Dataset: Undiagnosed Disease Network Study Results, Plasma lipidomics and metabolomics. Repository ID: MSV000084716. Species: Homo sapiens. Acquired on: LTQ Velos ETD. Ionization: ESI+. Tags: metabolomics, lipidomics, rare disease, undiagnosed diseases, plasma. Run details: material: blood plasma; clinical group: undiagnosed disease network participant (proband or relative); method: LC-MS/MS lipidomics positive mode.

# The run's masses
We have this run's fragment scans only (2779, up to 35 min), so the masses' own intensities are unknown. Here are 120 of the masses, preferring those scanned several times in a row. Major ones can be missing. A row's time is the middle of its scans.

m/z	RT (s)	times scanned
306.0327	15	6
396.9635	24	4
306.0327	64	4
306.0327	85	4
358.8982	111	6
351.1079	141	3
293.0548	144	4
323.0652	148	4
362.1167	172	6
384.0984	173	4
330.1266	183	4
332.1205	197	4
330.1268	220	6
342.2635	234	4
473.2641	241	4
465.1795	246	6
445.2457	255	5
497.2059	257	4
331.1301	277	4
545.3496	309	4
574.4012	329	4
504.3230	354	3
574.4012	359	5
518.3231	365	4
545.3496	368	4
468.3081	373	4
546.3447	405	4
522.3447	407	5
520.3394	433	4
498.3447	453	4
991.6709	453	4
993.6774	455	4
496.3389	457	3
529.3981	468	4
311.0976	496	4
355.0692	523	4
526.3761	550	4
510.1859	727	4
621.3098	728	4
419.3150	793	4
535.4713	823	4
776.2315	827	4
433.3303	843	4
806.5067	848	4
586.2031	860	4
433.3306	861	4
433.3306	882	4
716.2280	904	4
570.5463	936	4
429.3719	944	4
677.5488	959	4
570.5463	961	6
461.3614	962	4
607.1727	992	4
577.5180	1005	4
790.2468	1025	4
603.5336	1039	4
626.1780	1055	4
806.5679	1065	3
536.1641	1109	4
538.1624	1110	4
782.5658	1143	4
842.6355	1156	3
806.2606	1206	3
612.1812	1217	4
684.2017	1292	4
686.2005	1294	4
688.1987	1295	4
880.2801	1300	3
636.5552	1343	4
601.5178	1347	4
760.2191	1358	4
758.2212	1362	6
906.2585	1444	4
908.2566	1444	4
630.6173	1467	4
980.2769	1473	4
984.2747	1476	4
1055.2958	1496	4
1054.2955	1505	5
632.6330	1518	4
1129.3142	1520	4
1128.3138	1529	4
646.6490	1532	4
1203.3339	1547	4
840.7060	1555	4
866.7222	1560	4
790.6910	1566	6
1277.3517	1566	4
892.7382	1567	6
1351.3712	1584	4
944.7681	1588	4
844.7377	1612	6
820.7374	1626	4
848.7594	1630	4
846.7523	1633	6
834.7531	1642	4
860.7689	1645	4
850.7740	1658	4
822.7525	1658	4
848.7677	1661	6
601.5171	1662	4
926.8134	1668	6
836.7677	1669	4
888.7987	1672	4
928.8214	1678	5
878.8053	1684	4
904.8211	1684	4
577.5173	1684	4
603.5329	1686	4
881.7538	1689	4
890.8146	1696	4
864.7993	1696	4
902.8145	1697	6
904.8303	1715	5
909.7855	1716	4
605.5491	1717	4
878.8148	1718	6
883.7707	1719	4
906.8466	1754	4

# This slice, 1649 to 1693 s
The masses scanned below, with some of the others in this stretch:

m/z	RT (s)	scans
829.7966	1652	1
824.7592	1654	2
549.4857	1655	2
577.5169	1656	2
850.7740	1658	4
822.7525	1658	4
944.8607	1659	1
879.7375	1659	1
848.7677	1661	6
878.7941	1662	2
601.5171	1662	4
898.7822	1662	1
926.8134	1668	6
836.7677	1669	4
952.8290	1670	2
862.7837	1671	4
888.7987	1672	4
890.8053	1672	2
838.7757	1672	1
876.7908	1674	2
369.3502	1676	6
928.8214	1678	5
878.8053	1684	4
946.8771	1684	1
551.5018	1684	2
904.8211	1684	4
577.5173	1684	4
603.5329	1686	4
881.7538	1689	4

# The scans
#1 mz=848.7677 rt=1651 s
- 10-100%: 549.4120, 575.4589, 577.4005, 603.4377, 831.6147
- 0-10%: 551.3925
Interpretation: Best ion formula, uncertain: C53H102NO6+. Some main peaks are unassigned, so the spectrum may be mixed.

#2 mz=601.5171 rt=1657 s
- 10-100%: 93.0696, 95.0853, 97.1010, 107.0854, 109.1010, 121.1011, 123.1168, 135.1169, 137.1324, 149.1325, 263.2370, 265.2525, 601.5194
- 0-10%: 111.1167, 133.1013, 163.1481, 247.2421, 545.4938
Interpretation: Ion C39H69O4+, likely [M+H-H2O]+ of C39H70O5; structure open.
Peak formulas, by exact mass: 601.5194 C39H69O4+ precursor; 545.4938 C36H65O3+ (C3H4O lost); 265.2525 C18H33O+; 263.2370 C18H31O+; 247.2421 C18H31+; 163.1481 C12H19+; 149.1325 C11H17+; 137.1324 C10H17+; 135.1169 C10H15+; 133.1013 C10H13+; 123.1168 C9H15+; 121.1011 C9H13+; 111.1167 C8H15+; 109.1010 C8H13+; 107.0854 C8H11+; 97.1010 C7H13+; 95.0853 C7H11+; 93.0696 C7H9+

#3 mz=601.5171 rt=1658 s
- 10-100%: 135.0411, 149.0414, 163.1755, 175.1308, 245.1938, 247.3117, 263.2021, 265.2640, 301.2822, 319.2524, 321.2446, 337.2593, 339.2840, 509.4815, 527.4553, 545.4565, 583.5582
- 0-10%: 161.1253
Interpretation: Best ion formula, uncertain: C39H69O4+. A better scan would help confirm this. Some main peaks are unassigned, so the spectrum may be mixed.

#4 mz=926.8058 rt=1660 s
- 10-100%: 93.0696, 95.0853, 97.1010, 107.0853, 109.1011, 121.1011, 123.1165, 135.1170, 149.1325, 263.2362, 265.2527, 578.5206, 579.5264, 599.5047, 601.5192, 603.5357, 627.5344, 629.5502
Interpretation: Best ion formula, uncertain: C59H106NO6+.

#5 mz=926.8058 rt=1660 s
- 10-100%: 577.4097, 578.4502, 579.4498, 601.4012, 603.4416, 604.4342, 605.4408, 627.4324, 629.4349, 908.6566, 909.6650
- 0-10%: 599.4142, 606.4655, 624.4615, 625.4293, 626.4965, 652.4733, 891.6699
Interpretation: Best ion formula, uncertain: C59H106NO6+. What was isolated is the M+2 isotope of that ion.

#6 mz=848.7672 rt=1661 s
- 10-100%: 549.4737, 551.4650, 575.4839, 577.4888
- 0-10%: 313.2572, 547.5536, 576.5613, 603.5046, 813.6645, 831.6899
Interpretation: Composition C53H102NO6+; not identified further. A better scan would help confirm this. Some main peaks are unassigned, so the spectrum may be mixed.

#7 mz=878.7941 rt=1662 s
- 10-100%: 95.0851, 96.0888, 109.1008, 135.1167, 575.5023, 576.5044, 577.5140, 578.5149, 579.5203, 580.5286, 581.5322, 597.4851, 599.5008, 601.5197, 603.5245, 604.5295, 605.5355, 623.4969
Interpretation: Fragments with one fitting formula: 135.1167 C10H15+, 109.1008 C8H13+, 95.0851 C7H11+. No confident formula. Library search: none.

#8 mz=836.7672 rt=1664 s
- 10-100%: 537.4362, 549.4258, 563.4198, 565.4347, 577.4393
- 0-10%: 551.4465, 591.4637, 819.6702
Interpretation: Composition C52H102NO6+; not identified further. A better scan would help confirm this. Some main peaks are unassigned, so the spectrum may be mixed.

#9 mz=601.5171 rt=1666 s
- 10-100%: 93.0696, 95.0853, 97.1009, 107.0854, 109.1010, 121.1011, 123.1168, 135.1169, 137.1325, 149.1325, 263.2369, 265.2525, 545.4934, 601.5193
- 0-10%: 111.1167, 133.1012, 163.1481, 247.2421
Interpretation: Ion C39H69O4+, likely [M+H-H2O]+ of C39H70O5; structure open.
Peak formulas, by exact mass: 601.5193 C39H69O4+ precursor; 545.4934 C36H65O3+ (C3H4O lost); 265.2525 C18H33O+; 263.2369 C18H31O+; 247.2421 C18H31+; 163.1481 C12H19+; 149.1325 C11H17+; 137.1325 C10H17+; 135.1169 C10H15+; 133.1012 C10H13+; 123.1168 C9H15+; 121.1011 C9H13+; 111.1167 C8H15+; 109.1010 C8H13+; 107.0854 C8H11+; 97.1009 C7H13+; 95.0853 C7H11+; 93.0696 C7H9+

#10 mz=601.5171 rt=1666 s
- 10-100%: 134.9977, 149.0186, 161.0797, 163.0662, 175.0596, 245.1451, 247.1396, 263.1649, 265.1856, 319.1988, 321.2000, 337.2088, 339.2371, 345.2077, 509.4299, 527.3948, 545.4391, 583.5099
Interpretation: Best ion formula, uncertain: C39H69O4+. A better scan would help confirm this. Some main peaks are unassigned, so the spectrum may be mixed.

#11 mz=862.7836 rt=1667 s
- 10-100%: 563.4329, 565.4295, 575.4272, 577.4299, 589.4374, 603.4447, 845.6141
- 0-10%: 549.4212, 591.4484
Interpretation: Composition C54H104NO6+; not identified further. A better scan would help confirm this. Some main peaks are unassigned, so the spectrum may be mixed.

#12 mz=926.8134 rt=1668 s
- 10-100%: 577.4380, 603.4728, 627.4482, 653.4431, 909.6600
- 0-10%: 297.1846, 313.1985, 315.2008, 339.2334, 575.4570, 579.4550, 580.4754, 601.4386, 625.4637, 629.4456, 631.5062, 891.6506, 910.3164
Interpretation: Best ion formula, uncertain: C59H108NO6+. A better scan would help confirm this. Some main peaks are unassigned, so the spectrum may be mixed.

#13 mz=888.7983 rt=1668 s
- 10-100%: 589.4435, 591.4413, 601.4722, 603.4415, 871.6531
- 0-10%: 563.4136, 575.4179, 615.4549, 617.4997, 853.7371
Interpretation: Best ion formula, uncertain: C56H106NO6+. Some main peaks are unassigned, so the spectrum may be mixed.

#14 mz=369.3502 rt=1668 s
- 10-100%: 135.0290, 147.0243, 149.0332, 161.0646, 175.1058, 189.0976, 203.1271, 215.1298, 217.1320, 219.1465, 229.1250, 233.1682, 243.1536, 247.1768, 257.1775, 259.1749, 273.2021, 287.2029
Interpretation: Composition C27H45+; not identified further. A better scan would help confirm this. Some main peaks are unassigned, so the spectrum may be mixed.

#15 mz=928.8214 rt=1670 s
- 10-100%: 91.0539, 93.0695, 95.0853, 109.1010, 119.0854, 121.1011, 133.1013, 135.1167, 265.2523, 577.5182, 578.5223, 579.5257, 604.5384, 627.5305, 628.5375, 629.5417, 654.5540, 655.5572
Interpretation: Composition C59H108NO6+; not identified further. What was isolated is the M+2 isotope of that ion.

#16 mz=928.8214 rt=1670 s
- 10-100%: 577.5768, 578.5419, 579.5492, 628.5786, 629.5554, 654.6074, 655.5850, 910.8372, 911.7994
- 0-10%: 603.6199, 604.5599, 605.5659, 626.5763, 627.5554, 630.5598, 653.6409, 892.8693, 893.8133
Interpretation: Composition C59H108NO6+; not identified further. What was isolated is the M+2 isotope of that ion.

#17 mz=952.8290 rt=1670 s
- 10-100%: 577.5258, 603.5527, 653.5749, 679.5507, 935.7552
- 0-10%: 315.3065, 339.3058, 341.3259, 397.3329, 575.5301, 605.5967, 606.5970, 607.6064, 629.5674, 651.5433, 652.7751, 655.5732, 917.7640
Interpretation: Composition C61H110NO6+; not identified further. A better scan would help confirm this.

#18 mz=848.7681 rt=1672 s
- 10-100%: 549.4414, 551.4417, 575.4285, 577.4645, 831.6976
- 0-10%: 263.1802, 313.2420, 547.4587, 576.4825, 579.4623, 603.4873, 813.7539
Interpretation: Composition C53H102NO6+; not identified further. A better scan would help confirm this. Some main peaks are unassigned, so the spectrum may be mixed.

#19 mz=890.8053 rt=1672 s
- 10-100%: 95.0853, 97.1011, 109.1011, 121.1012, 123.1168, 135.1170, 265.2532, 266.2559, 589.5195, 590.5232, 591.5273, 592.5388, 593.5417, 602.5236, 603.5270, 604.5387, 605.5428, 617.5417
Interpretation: Best ion formula, uncertain: C56H106NO6+. What was isolated is the M+2 isotope of that ion.

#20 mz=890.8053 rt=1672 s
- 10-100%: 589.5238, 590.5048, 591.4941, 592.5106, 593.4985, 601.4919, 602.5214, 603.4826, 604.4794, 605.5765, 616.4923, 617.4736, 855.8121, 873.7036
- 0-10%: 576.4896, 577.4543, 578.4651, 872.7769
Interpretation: Best ion formula, uncertain: C56H106NO6+. What was isolated is the M+2 isotope of that ion.

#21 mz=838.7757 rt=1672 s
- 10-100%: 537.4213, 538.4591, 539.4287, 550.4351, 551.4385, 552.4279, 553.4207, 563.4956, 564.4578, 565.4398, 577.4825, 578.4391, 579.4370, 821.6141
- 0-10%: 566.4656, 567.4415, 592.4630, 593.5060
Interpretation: Best ion formula, uncertain: C52H102NO6+. What was isolated is the M+2 isotope of that ion.

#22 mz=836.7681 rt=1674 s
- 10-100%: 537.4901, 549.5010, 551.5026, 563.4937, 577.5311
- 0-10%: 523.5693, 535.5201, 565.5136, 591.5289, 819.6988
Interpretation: Composition C52H102NO6+; not identified further.

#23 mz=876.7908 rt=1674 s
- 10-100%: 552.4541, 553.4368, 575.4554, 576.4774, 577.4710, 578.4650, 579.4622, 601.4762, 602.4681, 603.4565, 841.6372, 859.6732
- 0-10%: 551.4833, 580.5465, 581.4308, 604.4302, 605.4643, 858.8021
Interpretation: Best ion formula, uncertain: C55H104NO6+. What was isolated is the M+2 isotope of that ion.

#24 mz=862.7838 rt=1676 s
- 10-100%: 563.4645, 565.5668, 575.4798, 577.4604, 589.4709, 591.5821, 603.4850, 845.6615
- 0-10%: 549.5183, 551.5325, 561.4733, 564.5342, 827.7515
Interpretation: Composition C54H104NO6+; not identified further. A better scan would help confirm this. Some main peaks are unassigned, so the spectrum may be mixed.

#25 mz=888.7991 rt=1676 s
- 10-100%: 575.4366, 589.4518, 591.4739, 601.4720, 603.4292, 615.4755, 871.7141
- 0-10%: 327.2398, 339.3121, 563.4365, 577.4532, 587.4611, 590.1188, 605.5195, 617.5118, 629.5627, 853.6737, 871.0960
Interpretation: Best ion formula, uncertain: C56H106NO6+. Some main peaks are unassigned, so the spectrum may be mixed.

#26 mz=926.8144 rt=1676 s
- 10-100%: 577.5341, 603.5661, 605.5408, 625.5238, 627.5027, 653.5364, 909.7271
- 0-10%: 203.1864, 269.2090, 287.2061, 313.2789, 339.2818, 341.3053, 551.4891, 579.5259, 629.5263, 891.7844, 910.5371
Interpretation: Best ion formula, uncertain: C59H108NO6+. A better scan would help confirm this.

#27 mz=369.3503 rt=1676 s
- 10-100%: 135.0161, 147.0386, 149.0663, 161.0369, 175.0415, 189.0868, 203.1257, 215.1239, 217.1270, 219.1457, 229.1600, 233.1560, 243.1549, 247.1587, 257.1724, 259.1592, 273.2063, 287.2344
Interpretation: Composition C27H45+; not identified further. A better scan would help confirm this. Some main peaks are unassigned, so the spectrum may be mixed.

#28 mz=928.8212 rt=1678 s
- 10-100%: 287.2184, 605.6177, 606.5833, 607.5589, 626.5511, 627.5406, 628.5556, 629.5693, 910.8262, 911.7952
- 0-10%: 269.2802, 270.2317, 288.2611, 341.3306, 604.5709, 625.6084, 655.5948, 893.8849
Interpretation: Composition C59H108NO6+; not identified further. Class: Glycerolipids. What was isolated is the M+2 isotope of that ion.

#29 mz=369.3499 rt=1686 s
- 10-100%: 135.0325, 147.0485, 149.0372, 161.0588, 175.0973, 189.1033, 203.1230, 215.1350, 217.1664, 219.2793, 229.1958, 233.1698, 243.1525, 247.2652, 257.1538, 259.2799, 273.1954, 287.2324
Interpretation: Composition C27H45+; not identified further. A better scan would help confirm this. Some main peaks are unassigned, so the spectrum may be mixed.

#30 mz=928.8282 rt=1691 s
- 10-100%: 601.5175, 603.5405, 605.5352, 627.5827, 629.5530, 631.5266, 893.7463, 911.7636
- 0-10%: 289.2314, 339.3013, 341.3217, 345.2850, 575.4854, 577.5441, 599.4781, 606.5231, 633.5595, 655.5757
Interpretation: Composition C59H110NO6+; not identified further.

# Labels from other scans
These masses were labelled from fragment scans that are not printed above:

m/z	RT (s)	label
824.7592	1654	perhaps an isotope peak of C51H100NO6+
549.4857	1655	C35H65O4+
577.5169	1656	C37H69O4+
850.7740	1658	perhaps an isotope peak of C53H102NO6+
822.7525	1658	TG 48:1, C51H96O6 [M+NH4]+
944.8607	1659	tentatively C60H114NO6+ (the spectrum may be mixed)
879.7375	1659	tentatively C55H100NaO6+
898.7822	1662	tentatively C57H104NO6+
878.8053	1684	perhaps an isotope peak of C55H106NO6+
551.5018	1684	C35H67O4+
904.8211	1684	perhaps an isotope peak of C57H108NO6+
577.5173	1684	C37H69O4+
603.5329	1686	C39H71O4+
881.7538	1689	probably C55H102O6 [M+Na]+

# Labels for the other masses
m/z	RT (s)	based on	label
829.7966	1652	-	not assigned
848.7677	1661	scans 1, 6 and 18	tentatively C53H102NO6+ (the spectrum may be mixed)
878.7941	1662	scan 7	not assigned
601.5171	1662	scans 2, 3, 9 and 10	probably C39H70O5 [M+H-H2O]+
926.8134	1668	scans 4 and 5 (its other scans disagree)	perhaps an isotope peak of C59H106NO6+
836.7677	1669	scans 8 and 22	probably C52H102NO6+ (the spectrum may be mixed)
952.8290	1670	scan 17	probably C61H110NO6+
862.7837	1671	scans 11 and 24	probably C54H104NO6+ (the spectrum may be mixed)
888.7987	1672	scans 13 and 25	tentatively C56H106NO6+ (the spectrum may be mixed)
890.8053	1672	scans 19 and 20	perhaps an isotope peak of C56H106NO6+
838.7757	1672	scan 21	perhaps an isotope peak of C52H102NO6+
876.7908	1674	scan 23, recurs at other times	perhaps an isotope peak of C55H104NO6+ (perhaps background, or a peak's tail)
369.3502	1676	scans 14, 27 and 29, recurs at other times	probably C27H45+ (the spectrum may be mixed) (perhaps background, or a peak's tail)
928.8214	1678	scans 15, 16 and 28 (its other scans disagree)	perhaps an isotope peak of C59H108NO6+
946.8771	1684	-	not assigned